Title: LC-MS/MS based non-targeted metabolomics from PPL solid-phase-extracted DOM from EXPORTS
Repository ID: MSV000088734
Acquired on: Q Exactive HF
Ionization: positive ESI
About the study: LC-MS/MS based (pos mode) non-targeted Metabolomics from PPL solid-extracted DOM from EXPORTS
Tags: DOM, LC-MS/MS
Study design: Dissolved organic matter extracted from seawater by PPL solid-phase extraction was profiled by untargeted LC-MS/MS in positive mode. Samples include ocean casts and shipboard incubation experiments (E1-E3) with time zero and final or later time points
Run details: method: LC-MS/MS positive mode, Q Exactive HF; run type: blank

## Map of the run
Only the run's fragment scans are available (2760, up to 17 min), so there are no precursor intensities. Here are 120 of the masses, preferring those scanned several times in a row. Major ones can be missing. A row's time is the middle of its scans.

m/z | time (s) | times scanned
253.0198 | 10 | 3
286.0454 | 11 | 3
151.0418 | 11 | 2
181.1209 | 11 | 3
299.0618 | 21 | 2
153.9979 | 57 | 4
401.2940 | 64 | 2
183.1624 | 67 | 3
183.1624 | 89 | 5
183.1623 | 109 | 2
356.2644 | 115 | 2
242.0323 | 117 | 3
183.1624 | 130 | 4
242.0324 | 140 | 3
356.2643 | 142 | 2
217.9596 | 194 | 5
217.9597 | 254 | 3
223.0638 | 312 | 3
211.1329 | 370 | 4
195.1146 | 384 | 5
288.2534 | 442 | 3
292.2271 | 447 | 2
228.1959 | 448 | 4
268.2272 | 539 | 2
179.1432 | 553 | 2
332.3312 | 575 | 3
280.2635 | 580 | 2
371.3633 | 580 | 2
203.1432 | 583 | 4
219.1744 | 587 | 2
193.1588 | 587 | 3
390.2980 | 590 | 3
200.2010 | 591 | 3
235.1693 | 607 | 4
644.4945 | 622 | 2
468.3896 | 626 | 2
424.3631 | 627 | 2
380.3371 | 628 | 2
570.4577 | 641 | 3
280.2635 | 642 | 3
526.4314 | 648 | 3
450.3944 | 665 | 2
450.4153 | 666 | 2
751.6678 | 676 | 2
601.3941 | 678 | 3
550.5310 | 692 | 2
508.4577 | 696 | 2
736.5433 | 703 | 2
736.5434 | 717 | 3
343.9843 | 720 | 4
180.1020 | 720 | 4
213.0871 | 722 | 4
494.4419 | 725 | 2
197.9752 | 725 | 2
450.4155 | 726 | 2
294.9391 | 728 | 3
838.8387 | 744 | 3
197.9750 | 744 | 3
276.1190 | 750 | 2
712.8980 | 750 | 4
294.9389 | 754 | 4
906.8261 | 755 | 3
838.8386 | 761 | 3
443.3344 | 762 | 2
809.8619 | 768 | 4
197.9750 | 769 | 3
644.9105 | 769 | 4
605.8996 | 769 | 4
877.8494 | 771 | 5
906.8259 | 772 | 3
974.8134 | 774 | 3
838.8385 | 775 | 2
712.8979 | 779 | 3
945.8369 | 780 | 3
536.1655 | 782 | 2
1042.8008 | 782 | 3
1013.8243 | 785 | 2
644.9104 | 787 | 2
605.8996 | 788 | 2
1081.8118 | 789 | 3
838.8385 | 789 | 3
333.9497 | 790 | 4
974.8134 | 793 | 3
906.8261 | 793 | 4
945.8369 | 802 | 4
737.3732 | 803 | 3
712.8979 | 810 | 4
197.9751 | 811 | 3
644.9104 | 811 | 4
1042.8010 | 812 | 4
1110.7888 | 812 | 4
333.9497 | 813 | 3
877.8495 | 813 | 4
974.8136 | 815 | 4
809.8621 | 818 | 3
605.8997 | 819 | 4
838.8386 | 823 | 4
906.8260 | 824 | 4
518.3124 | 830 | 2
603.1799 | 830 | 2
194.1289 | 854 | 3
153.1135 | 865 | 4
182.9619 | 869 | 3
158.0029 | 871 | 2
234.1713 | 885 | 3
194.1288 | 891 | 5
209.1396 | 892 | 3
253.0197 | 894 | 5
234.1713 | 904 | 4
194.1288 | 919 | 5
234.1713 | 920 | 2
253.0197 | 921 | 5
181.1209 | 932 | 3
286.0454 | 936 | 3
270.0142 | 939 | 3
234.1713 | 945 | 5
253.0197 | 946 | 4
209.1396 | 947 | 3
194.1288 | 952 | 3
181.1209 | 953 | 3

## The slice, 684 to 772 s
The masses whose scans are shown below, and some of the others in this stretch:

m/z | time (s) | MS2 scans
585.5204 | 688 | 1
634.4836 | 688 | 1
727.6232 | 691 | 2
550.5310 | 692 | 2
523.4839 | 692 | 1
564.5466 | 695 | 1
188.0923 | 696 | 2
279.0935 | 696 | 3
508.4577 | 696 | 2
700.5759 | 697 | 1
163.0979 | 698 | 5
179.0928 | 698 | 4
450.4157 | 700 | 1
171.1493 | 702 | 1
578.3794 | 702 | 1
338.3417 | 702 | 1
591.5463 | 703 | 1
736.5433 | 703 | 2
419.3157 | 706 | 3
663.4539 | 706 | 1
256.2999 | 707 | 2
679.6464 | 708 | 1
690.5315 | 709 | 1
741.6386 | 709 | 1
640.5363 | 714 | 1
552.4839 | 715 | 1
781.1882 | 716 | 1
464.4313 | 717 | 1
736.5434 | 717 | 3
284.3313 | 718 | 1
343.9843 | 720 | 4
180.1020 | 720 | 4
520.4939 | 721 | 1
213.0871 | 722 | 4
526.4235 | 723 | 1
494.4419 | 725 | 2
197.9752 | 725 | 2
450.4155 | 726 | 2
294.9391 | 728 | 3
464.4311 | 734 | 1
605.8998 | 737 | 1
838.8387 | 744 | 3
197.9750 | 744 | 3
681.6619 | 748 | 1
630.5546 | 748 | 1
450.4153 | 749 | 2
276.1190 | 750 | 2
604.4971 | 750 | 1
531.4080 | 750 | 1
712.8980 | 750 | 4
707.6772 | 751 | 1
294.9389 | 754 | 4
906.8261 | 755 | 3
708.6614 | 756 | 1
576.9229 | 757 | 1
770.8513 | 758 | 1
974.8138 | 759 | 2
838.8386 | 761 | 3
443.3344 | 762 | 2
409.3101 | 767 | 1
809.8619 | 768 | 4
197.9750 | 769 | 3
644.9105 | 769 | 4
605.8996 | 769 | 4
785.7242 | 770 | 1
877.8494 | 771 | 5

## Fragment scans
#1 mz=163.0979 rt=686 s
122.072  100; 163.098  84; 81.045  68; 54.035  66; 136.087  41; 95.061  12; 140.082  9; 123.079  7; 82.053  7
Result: Ion formula C8H11N4+; adduct and structure open.
Peak formulas, by exact mass:
- 54.035: C3H4N+
- 81.045: C4H5N2+ (C4H6N2 lost)
- 95.061: C5H7N2+ (C3H4N2 lost)
- 122.072: C6H8N3+ (C2H3N lost)
- 136.087: C7H10N3+ (HCN lost)
- 163.098: C8H11N4+ (precursor)

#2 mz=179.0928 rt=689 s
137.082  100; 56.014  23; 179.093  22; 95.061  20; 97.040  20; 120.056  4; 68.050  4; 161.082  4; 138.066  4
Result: Tentative composition C8H11N4O+.
Peak formulas, by exact mass:
- 56.014: C2H2NO+
- 68.050: C4H6N+
- 95.061: C5H7N2+ (C3H4N2O lost)
- 97.040: C4H5N2O+ (C4H6N2 lost)
- 120.056: C6H6N3+ (C2H5NO lost)
- 137.082: C6H9N4+ (C2H2O lost)
- 138.066: C6H8N3O+ (C2H3N lost)
- 161.082: C8H9N4+ (H2O lost)
- 179.093: C8H11N4O+ (precursor)

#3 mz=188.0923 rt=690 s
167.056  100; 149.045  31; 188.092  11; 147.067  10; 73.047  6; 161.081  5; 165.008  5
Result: Likely siloxane background ion.

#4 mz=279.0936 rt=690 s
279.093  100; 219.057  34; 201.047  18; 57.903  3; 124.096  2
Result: Best structure, with high confidence: Triphenylphosphine oxide, O=P(c1ccccc1)(c1ccccc1)c1ccccc1 (C18H15OP, [M+H]+).

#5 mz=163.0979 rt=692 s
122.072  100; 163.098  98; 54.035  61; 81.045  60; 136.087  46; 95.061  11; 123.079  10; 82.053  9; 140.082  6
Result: Ion formula C8H11N4+; adduct and structure open.
Peak formulas, by exact mass:
- 54.035: C3H4N+
- 81.045: C4H5N2+ (C4H6N2 lost)
- 95.061: C5H7N2+ (C3H4N2 lost)
- 122.072: C6H8N3+ (C2H3N lost)
- 123.079: C6H9N3+•
- 136.087: C7H10N3+ (HCN lost)
- 163.098: C8H11N4+ (precursor)

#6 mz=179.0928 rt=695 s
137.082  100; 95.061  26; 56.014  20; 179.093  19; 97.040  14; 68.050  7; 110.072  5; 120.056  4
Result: C8H11N4O+; most likely C8H10N4O as [M+H]+. No structure assigned.
Peak formulas, by exact mass:
- 56.014: C2H2NO+
- 68.050: C4H6N+
- 95.061: C5H7N2+ (C3H4N2O lost)
- 97.040: C4H5N2O+ (C4H6N2 lost)
- 110.072: C5H8N3+ (C3H3NO lost)
- 120.056: C6H6N3+ (C2H5NO lost)
- 137.082: C6H9N4+ (C2H2O lost)
- 179.093: C8H11N4O+ (precursor)

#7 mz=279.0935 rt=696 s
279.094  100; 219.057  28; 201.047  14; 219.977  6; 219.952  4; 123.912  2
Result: Best structure, with high confidence: Triphenylphosphine oxide, O=P(c1ccccc1)(c1ccccc1)c1ccccc1 (C18H15OP, [M+H]+).

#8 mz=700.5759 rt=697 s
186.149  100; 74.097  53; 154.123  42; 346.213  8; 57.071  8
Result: Low-mass fragments fit 154.123 C9H16NO+, 74.097 C4H12N+. No formula scored well. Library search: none.

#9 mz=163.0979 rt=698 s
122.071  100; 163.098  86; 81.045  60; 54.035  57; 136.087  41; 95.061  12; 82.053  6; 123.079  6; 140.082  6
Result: Ion formula C8H11N4+; adduct and structure open.
Peak formulas, by exact mass:
- 54.035: C3H4N+
- 81.045: C4H5N2+ (C4H6N2 lost)
- 95.061: C5H7N2+ (C3H4N2 lost)
- 122.071: C6H8N3+ (C2H3N lost)
- 136.087: C7H10N3+ (HCN lost)
- 163.098: C8H11N4+ (precursor)

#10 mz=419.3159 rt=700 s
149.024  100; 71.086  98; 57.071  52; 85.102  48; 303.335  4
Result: C26H43O4+; most likely C26H42O4 as [M+H]+. No structure assigned. Likely class: Benzene and substituted derivatives.
Peak formulas, by exact mass:
- 57.071: C4H9+
- 71.086: C5H11+
- 85.102: C6H13+
- 149.024: C8H5O3+

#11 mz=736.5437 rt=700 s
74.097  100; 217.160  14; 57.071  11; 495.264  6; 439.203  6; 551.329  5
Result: Low-mass fragments fit 74.097 C4H12N+, 57.071 C4H9+. Candidate ion formulas, none certain: C46H75NO4P+, score 0.13. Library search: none.

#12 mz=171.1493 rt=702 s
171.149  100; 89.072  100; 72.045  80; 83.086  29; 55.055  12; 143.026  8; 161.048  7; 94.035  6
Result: C9H19N2O+; most likely C9H18N2O as [M+H]+. No structure assigned.
Structure candidates for C9H18N2O [M+H]+, most likely first:
- 3-Cyclohexyl-1,1-dimethylurea, CN(C)C(=O)NC1CCCCC1 0.14
- other 0.86
Peak formulas, by exact mass:
- 55.055: C4H7+
- 72.045: C3H6NO+ (C6H13N lost)
- 83.086: C6H11+ (C3H8N2O lost)
- 89.072: C3H9N2O+ (C6H10 lost)
- 171.149: C9H19N2O+ (precursor)

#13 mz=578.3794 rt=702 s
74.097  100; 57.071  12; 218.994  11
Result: Candidate ion formulas, none certain: C27H58NNaO8P+, score 0.53. Top candidate: [M+Na]+ of C27H58NO8P. If C27H58NNaO8P+: assigned product ions: 74.097 C4H12N+, 57.071 C4H9+. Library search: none.

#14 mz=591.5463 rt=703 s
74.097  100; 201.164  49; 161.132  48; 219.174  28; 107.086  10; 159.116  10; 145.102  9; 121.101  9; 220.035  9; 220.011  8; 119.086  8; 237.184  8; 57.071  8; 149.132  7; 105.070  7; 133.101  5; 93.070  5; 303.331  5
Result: Low-mass fragments fit 145.102 C11H13+, 121.101 C9H13+, 119.086 C9H11+, 107.086 C8H11+, 105.070 C8H9+, 74.097 C4H12N+, 57.071 C4H9+. No formula scored well. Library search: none.

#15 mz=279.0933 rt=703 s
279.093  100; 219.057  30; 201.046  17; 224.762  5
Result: Best structure, with high confidence: Triphenylphosphine oxide, O=P(c1ccccc1)(c1ccccc1)c1ccccc1 (C18H15OP, [M+H]+).

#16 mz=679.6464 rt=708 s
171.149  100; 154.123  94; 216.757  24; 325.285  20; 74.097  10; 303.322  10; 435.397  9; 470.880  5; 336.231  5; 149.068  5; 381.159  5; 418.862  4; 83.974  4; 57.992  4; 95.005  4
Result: Low-mass fragments fit 171.149 C9H19N2O+, 154.123 C9H16NO+, 74.097 C4H12N+. No formula scored well. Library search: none.

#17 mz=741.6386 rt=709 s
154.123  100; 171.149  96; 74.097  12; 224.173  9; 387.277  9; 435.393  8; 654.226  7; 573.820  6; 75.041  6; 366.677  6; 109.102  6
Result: Low-mass fragments fit 171.149 C9H19N2O+, 154.123 C9H16NO+, 109.102 C8H13+. No formula scored well. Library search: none.

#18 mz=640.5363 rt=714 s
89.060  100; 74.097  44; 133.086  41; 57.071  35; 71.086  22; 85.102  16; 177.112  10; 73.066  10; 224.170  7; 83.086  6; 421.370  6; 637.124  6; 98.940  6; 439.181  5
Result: Ion formula C34H74NO9+; adduct and structure open. Likely class: Organooxygen compounds.
Peak formulas, by exact mass:
- 57.071: C4H9+
- 71.086: C5H11+
- 73.066: C4H9O+
- 83.086: C6H11+
- 85.102: C6H13+

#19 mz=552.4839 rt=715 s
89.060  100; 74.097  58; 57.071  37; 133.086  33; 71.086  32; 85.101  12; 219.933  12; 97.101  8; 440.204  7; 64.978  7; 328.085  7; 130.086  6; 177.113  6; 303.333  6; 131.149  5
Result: Ion formula C30H66NO7+; adduct and structure open. Likely class: Organooxygen compounds.
Peak formulas, by exact mass:
- 57.071: C4H9+
- 71.086: C5H11+
- 85.101: C6H13+
- 97.101: C7H13+

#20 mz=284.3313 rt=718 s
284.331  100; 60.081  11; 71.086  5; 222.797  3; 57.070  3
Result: Ion formula C19H42N+; adduct and structure open. Likely class: Organonitrogen compounds.
Peak formulas, by exact mass:
- 57.070: C4H9+
- 60.081: C3H10N+
- 71.086: C5H11+
- 284.331: C19H42N+ (precursor)

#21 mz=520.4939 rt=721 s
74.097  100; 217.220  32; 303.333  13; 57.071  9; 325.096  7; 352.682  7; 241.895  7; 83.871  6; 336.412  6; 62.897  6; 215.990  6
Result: Low-mass fragments fit 74.097 C4H12N+, 57.071 C4H9+. No formula scored well. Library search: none.

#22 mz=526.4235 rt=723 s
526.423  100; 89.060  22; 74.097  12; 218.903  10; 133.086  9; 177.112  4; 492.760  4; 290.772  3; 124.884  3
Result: Low-mass fragments fit 133.086 C6H13O3+, 89.060 C4H9O2+, 74.097 C4H12N+. Often a marker: 133.086 (polyethylene glycol unit), 89.060 (polyethylene glycol unit); isomers are possible. No formula scored well. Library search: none.

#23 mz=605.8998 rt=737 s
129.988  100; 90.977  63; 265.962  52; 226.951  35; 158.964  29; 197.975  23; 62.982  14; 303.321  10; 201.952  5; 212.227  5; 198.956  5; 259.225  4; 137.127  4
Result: Likely inorganic or metal-containing ion.

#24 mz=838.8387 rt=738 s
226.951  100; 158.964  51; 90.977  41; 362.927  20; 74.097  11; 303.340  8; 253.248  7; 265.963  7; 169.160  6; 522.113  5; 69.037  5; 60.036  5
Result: Low-mass fragments fit 169.160 C11H21O+, 74.097 C4H12N+. No formula scored well. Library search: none.

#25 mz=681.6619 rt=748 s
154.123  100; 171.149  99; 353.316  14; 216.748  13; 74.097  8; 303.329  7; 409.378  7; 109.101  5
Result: Low-mass fragments fit 154.123 C9H16NO+, 109.101 C8H13+, 74.097 C4H12N+. No formula scored well. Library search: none.

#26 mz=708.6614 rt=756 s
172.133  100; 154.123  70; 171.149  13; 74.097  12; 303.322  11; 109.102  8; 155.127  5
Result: Candidate ion formulas, none certain: C43H86N3O4+, score 0.51. If C43H86N3O4+: fragments: 172.133 C9H18NO2+, 154.123 C9H16NO+, 109.102 C8H13+, 74.097 C4H12N+. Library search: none.

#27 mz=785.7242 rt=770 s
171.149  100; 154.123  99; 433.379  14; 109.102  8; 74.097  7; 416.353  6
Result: Low-mass fragments fit 171.149 C9H19N2O+, 154.123 C9H16NO+, 109.102 C8H13+, 74.097 C4H12N+. No formula scored well. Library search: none.

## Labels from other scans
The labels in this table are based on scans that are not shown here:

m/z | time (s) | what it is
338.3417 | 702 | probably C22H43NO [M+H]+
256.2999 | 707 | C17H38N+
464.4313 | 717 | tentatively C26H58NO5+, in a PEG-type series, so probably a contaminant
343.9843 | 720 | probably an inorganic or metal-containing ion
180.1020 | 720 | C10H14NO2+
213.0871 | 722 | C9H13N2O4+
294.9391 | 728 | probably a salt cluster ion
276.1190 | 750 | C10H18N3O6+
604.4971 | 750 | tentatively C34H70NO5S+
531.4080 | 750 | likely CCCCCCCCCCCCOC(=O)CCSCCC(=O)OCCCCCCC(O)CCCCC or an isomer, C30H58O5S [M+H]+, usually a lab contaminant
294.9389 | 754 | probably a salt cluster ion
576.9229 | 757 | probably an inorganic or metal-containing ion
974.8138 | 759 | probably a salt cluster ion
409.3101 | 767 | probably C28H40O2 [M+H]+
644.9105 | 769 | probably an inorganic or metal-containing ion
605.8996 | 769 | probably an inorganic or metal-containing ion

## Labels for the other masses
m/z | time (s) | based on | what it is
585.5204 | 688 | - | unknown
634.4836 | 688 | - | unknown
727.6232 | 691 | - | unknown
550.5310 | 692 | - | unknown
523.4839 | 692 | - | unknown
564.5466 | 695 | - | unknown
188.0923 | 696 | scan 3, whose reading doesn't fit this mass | unknown
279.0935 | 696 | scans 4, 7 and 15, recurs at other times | likely Triphenylphosphine oxide, C18H15OP [M+H]+, usually a lab contaminant (perhaps background, or a peak's tail)
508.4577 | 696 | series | probably a PEG-type polymer or detergent, in a series 44.026 Da apart in neutral mass
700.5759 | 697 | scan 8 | unknown
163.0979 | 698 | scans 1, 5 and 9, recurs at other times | C8H11N4+ (perhaps background, or a peak's tail)
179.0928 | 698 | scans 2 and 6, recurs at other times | probably C8H10N4O [M+H]+ (perhaps background, or a peak's tail)
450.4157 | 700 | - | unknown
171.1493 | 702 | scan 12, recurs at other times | probably C9H18N2O [M+H]+ (perhaps background, or a peak's tail)
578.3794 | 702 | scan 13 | unknown
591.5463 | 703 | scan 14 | unknown
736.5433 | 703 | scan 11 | unknown
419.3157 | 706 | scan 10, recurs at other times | probably C26H42O4 [M+H]+ (perhaps background, or a peak's tail)
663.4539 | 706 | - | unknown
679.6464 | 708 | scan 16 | unknown
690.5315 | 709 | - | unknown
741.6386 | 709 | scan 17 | unknown
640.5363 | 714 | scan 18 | C34H74NO9+, in a PEG-type series, so probably a contaminant
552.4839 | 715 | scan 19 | C30H66NO7+, in a PEG-type series, so probably a contaminant
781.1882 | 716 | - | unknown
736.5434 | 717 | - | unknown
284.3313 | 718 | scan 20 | C19H42N+
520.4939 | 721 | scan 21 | unknown
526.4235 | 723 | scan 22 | unknown
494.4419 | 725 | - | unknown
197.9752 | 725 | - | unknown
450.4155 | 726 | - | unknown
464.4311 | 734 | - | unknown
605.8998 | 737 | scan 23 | probably an inorganic or metal-containing ion
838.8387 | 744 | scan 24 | unknown
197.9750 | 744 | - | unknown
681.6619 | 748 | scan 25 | unknown
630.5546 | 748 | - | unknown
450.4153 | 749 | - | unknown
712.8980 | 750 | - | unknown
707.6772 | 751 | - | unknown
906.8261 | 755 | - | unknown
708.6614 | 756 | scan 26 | unknown
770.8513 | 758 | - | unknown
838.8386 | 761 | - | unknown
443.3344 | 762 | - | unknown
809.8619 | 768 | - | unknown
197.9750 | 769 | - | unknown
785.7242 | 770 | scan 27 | unknown
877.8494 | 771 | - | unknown